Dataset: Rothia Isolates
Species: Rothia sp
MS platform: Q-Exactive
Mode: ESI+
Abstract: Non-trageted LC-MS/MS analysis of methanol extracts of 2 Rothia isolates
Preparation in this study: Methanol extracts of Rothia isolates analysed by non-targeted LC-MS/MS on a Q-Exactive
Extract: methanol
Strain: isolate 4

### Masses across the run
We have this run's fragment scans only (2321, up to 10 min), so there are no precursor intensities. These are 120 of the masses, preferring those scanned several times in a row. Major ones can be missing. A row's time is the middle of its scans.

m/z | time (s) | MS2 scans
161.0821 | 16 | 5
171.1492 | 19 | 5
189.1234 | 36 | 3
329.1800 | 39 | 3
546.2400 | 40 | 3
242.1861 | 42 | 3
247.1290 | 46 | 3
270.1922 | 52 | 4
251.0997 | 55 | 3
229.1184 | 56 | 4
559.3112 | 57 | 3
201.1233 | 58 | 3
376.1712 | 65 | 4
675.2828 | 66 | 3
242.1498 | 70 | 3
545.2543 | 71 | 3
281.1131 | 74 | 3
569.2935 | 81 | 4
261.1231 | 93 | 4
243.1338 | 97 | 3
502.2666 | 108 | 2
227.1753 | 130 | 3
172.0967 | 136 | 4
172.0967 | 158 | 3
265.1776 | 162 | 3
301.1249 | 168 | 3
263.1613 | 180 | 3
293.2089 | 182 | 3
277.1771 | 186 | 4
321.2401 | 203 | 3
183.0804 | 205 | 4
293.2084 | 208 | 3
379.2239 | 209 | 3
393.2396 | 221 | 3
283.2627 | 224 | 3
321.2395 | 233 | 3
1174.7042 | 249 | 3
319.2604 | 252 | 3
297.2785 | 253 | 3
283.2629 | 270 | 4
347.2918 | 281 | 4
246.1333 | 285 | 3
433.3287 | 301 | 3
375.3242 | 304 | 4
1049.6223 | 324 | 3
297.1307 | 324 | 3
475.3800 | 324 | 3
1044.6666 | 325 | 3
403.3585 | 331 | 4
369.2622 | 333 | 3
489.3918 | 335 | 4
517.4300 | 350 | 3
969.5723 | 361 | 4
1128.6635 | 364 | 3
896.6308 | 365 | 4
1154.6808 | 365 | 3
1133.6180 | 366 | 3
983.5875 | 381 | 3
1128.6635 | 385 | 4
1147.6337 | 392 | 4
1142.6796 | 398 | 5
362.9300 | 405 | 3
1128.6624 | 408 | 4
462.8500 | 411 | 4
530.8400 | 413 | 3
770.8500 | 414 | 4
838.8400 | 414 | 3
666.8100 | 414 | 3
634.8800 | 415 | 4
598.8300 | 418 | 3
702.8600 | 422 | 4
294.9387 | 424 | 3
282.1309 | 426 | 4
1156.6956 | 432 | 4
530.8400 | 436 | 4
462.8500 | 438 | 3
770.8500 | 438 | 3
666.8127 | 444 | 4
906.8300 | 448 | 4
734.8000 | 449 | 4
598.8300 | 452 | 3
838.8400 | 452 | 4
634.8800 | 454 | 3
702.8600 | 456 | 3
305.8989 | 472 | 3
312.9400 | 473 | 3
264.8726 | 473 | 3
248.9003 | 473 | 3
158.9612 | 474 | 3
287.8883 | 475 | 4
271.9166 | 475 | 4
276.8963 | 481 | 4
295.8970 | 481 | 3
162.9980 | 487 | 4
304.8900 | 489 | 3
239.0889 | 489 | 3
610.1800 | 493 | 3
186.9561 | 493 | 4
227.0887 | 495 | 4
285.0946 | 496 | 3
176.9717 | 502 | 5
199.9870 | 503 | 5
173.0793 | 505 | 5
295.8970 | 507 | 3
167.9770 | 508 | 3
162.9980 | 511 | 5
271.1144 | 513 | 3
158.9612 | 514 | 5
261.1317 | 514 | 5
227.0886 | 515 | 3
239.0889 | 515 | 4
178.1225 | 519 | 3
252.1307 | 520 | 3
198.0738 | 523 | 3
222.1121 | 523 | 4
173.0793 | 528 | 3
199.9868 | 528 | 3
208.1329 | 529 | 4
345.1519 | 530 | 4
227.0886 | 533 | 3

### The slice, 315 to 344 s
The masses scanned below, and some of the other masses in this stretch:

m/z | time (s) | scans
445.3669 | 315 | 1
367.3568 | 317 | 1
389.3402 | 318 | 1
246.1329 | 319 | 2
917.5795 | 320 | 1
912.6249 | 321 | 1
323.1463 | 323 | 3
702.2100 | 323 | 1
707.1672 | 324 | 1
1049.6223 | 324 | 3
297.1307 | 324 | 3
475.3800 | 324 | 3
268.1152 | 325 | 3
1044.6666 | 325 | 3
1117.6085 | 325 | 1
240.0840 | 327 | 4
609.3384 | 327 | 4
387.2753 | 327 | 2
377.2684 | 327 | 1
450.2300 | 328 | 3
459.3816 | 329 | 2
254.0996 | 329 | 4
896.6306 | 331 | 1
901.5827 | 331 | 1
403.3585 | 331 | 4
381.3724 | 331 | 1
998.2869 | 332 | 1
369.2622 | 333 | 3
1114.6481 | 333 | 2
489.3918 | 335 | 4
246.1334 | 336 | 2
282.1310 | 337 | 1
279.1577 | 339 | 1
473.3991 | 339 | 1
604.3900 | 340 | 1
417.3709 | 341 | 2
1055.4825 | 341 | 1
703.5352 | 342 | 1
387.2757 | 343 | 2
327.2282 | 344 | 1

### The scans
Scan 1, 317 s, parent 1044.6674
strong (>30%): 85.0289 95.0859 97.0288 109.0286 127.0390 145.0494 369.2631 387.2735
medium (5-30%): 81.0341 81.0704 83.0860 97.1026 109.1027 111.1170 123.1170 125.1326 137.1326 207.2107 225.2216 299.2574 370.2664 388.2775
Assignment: Fragments with one fitting formula: 137.1326 C10H17+, 127.0390 C6H7O3+, 125.1326 C9H17+, 123.1170 C9H15+, 111.1170 C8H15+, 109.0286 C6H5O2+, 97.0288 C5H5O2+, 95.0859 C7H11+, 85.0289 C4H5O2+, 83.0860 C6H11+, 81.0704 C6H9+, 81.0341 C5H5O+. No confident formula. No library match.

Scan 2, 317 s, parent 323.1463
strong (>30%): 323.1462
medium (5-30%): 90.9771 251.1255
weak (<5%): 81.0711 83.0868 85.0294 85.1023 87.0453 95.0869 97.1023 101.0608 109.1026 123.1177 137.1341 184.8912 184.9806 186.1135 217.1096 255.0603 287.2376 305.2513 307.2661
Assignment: Ion formula probably C15H24NaO6+. A better scan would help confirm this.

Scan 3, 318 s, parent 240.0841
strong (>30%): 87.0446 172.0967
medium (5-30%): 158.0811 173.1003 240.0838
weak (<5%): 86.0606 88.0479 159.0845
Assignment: Fragments with one fitting formula: 172.0967 C8H14NO3+, 158.0811 C7H12NO3+, 87.0446 C4H7O2+. Formula candidates: C9H15NNaO5+, score 0.34. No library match.

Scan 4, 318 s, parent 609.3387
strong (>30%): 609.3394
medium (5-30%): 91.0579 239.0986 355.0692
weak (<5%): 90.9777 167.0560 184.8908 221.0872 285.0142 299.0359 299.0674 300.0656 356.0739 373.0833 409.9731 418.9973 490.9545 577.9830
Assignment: Reads as siloxane background ion.

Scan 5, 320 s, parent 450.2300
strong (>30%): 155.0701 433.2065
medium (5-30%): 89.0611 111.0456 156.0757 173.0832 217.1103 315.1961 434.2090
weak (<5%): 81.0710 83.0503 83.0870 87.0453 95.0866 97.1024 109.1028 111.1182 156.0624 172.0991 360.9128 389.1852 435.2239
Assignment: Fragments with one fitting formula: 155.0701 C8H11O3+. Formula candidates: C23H34FN3O3P+, score 0.96. If right, neutral C23H33FN3O3P, [M+H]+. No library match.

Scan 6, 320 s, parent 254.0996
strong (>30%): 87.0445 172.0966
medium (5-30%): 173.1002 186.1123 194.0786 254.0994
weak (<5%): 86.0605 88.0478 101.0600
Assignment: [M+Na]+ of C10H17NO5; best candidate, uncertain: 2-[acetyl(2-acetyloxyethyl)amino]ethyl acetate, CC(=O)OCCN(CCOC(C)=O)C(C)=O.
Chance of each structure for C10H17NO5 [M+Na]+: 2-[acetyl(2-acetyloxyethyl)amino]ethyl acetate, CC(=O)OCCN(CCOC(C)=O)C(C)=O: 0.65; none of these: 0.35
Assigned peaks: m/z 87.0445 C4H7O2+ (loss of C6H10NNaO3); m/z 172.0966 C8H14NO3+ (loss of C2H3NaO2); m/z 186.1123 C9H16NO3+ (loss of CHNaO2); m/z 194.0786 C8H13NNaO3+ (loss of C2H4O2); m/z 254.0994 precursor

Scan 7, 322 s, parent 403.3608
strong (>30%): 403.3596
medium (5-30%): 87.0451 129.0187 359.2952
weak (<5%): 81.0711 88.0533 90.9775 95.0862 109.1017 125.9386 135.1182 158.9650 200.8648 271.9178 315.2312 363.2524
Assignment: Fragments with one fitting formula: 129.0187 C5H5O4+, 109.1017 C8H13+. No confident formula. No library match.

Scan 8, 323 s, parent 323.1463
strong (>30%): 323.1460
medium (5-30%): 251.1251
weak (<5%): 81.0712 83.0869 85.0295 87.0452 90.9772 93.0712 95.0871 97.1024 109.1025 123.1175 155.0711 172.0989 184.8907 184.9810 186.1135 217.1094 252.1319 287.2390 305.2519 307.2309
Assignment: Ion formula probably C15H24NaO6+.

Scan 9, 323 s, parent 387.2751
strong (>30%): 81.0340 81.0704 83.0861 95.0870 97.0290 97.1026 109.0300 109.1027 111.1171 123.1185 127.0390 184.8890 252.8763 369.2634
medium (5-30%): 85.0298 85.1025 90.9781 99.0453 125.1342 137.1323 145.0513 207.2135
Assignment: Fragments with one fitting formula: 137.1323 C10H17+, 127.0390 C6H7O3+, 111.1171 C8H15+, 97.0290 C5H5O2+, 83.0861 C6H11+, 81.0704 C6H9+, 81.0340 C5H5O+. No confident formula. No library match.

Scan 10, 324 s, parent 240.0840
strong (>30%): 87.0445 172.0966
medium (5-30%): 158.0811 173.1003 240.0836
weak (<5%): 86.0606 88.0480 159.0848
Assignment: Fragments with one fitting formula: 172.0966 C8H14NO3+, 158.0811 C7H12NO3+, 87.0445 C4H7O2+. Formula candidates: C9H15NNaO5+, score 0.35. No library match.

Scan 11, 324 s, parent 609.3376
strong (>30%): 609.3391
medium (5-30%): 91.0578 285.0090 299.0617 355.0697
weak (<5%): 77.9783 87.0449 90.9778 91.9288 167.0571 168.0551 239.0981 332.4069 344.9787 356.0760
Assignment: Reads as siloxane background ion.

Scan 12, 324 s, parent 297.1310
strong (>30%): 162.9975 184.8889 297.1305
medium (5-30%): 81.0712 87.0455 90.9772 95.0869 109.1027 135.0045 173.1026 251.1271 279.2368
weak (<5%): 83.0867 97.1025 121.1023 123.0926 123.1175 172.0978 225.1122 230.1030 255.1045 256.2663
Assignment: Fragments with one fitting formula: 173.1026 C6H13N4O2+, 123.1175 C9H15+. No confident formula. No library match.

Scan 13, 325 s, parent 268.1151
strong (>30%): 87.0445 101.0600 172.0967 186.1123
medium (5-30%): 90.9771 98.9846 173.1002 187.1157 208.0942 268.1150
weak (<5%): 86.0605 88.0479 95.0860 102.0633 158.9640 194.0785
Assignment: Likely formula C11H19NO5 ([M+Na]+, ion C11H19NNaO5+). Another ion of the same compound would help confirm this.
Assigned peaks: m/z 87.0445 C4H7O2+ (loss of C7H12NNaO3); m/z 101.0600 C5H9O2+ (loss of C6H10NNaO3); m/z 172.0967 C8H14NO3+ (loss of C3H5NaO2); m/z 186.1123 C9H16NO3+ (loss of C2H3NaO2); m/z 194.0785 C8H13NNaO3+ (loss of C3H6O2); m/z 208.0942 C9H15NNaO3+ (loss of C2H4O2); m/z 268.1150 precursor

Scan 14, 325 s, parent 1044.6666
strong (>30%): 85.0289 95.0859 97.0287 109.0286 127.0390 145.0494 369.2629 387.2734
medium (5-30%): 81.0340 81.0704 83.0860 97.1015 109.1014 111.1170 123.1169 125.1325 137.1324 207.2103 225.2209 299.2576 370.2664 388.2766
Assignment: Fragments with one fitting formula: 137.1324 C10H17+, 127.0390 C6H7O3+, 125.1325 C9H17+, 123.1169 C9H15+, 111.1170 C8H15+, 109.1014 C8H13+, 109.0286 C6H5O2+, 97.1015 C7H13+, 97.0287 C5H5O2+, 95.0859 C7H11+, 85.0289 C4H5O2+, 83.0860 C6H11+, 81.0704 C6H9+, 81.0340 C5H5O+. No confident formula. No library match.

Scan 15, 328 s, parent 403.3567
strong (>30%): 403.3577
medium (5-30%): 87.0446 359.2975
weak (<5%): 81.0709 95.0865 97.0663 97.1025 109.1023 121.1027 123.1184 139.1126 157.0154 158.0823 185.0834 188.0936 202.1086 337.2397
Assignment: Ion formula probably C27H47O2+.

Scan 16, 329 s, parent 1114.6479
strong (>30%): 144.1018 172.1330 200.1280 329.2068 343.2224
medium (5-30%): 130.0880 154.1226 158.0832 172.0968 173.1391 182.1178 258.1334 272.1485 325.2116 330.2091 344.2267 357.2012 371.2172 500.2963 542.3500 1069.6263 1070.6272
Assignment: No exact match. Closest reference: valinomycin, CC1OC(=O)C(C(C)C)NC(=O)C(C(C)C)OC(=O)C(C(C)C)NC(=O)C(C)OC(=O)C(C(C)C)NC(=O)C(C(C)C)OC(=O)C(C(C)C)NC(=O)C(C)OC(=O)C(C(C)C)NC(=O)C(C(C)C)OC(=O)C(C(C)C)NC1=O ([M+NH4]+ 1128.6650), shifted by -14.0157 (-CH2). Ion C53H92N7O18+, neutral C53H88N6O18. The link is tentative.
Assigned peaks: m/z 144.1018 C7H14NO2+; m/z 154.1226 C9H16NO+; m/z 172.0968 C8H14NO3+; m/z 172.1330 C9H18NO2+; m/z 182.1178 C10H16NO2+; m/z 200.1280 C10H18NO3+; m/z 258.1334 C12H20NO5+; m/z 272.1485 C13H22NO5+; m/z 325.2116 C17H29N2O4+; m/z 329.2068 C16H29N2O5+; m/z 343.2224 C17H31N2O5+; m/z 357.2012 C17H29N2O6+; m/z 371.2172 C18H31N2O6+; m/z 1069.6263 C52H89N6O17+ (loss of CH3NO); m/z 1070.6272 C51H88N7O17+ (loss of C2H4O)

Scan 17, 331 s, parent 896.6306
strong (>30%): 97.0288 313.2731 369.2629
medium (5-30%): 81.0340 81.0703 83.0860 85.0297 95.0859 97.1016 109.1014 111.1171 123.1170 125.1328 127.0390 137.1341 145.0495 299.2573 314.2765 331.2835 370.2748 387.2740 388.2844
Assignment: Fragments with one fitting formula: 127.0390 C6H7O3+, 125.1328 C9H17+, 123.1170 C9H15+, 111.1171 C8H15+, 109.1014 C8H13+, 97.1016 C7H13+, 97.0288 C5H5O2+, 95.0859 C7H11+, 83.0860 C6H11+, 81.0703 C6H9+, 81.0340 C5H5O+. No confident formula. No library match.

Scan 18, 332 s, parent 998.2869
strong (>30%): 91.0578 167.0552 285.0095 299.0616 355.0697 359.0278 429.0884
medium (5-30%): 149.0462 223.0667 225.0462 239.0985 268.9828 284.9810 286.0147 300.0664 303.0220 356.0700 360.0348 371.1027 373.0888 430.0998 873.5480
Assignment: Reads as siloxane background ion.

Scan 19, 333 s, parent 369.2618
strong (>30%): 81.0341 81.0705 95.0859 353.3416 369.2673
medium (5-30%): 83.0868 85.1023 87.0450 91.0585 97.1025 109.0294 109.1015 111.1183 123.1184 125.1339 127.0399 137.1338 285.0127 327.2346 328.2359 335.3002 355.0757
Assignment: Fragments with one fitting formula: 109.1015 C8H13+, 95.0859 C7H11+, 81.0705 C6H9+, 81.0341 C5H5O+. No confident formula. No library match.

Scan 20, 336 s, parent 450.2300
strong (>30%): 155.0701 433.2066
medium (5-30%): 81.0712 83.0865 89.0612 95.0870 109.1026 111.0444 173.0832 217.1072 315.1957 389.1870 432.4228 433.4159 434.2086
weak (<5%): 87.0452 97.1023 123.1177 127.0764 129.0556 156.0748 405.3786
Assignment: Fragments with one fitting formula: 155.0701 C8H11O3+, 111.0444 C6H7O2+. No confident formula. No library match.

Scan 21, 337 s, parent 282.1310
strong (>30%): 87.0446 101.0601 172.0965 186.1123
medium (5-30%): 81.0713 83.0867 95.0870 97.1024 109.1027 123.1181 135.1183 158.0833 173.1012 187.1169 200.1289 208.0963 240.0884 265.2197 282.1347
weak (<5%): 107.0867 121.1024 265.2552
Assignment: Fragments with one fitting formula: 101.0601 C5H9O2+, 87.0446 C4H7O2+. No confident formula. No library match.

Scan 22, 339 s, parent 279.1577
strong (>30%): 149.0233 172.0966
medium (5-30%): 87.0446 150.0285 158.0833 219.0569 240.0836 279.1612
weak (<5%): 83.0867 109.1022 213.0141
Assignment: Likely formula C16H22O4 ([M+H]+, ion C16H23O4+).
Chance of each structure for C16H22O4 [M+H]+: Dibutyl phthalate, CCCCOC(=O)c1ccccc1C(=O)OCCCC: 0.26; Diisobutyl phthalate, CC(C)COC(=O)c1ccccc1C(=O)OCC(C)C: 0.03; none of these: 0.71
Assigned peaks: m/z 87.0446 C4H7O2+ (loss of C12H16O2); m/z 149.0233 C8H5O3+ (loss of C8H18O); m/z 279.1612 precursor

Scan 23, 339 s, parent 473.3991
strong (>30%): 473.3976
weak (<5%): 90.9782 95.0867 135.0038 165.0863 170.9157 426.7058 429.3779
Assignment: Ion formula probably C31H53O3+. A better scan would help confirm this.

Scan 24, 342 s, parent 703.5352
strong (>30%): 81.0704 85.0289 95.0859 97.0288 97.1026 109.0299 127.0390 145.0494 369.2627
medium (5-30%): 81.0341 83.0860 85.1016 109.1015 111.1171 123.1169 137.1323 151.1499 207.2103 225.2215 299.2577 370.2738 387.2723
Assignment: Fragments with one fitting formula: 137.1323 C10H17+, 127.0390 C6H7O3+, 123.1169 C9H15+, 111.1171 C8H15+, 109.1015 C8H13+, 97.0288 C5H5O2+, 95.0859 C7H11+, 85.1016 C6H13+, 85.0289 C4H5O2+, 83.0860 C6H11+, 81.0704 C6H9+, 81.0341 C5H5O+. No confident formula. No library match.

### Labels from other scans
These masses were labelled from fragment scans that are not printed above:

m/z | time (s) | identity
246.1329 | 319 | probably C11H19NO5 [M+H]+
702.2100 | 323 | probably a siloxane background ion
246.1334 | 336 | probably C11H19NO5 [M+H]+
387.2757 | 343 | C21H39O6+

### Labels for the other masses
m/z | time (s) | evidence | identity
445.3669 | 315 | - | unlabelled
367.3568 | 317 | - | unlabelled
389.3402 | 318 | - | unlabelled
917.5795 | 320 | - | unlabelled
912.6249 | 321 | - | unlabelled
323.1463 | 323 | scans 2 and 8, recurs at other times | tentatively C15H24NaO6+ (perhaps background, or a peak's tail)
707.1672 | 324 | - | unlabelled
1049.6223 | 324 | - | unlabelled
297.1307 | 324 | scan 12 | unlabelled
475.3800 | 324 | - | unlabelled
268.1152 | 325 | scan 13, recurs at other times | probably C11H19NO5 [M+Na]+ (perhaps background, or a peak's tail)
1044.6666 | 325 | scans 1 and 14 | unlabelled
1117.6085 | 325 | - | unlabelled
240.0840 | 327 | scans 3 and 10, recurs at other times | unlabelled (perhaps background, or a peak's tail)
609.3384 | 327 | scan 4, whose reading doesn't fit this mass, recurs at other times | unlabelled (perhaps background, or a peak's tail)
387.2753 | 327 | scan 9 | unlabelled
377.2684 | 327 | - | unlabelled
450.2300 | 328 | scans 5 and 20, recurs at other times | unlabelled (perhaps background, or a peak's tail)
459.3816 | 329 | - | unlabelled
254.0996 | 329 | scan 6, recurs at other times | tentatively 2-[acetyl(2-acetyloxyethyl)amino]ethyl acetate, C10H17NO5 [M+Na]+, usually a lab contaminant (perhaps background, or a peak's tail)
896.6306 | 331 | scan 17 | unlabelled
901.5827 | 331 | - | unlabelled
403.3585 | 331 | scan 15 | tentatively C27H47O2+
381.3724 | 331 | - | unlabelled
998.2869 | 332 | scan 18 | probably a siloxane background ion
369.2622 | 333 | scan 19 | unlabelled
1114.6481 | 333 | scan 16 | probably C53H88N6O18 [M+NH4]+
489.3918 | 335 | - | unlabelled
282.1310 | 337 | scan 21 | unlabelled
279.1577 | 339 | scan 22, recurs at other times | probably C16H22O4 [M+H]+ (perhaps background, or a peak's tail)
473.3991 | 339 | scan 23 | tentatively C31H53O3+
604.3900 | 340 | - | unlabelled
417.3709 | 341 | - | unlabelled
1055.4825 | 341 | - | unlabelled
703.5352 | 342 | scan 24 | unlabelled
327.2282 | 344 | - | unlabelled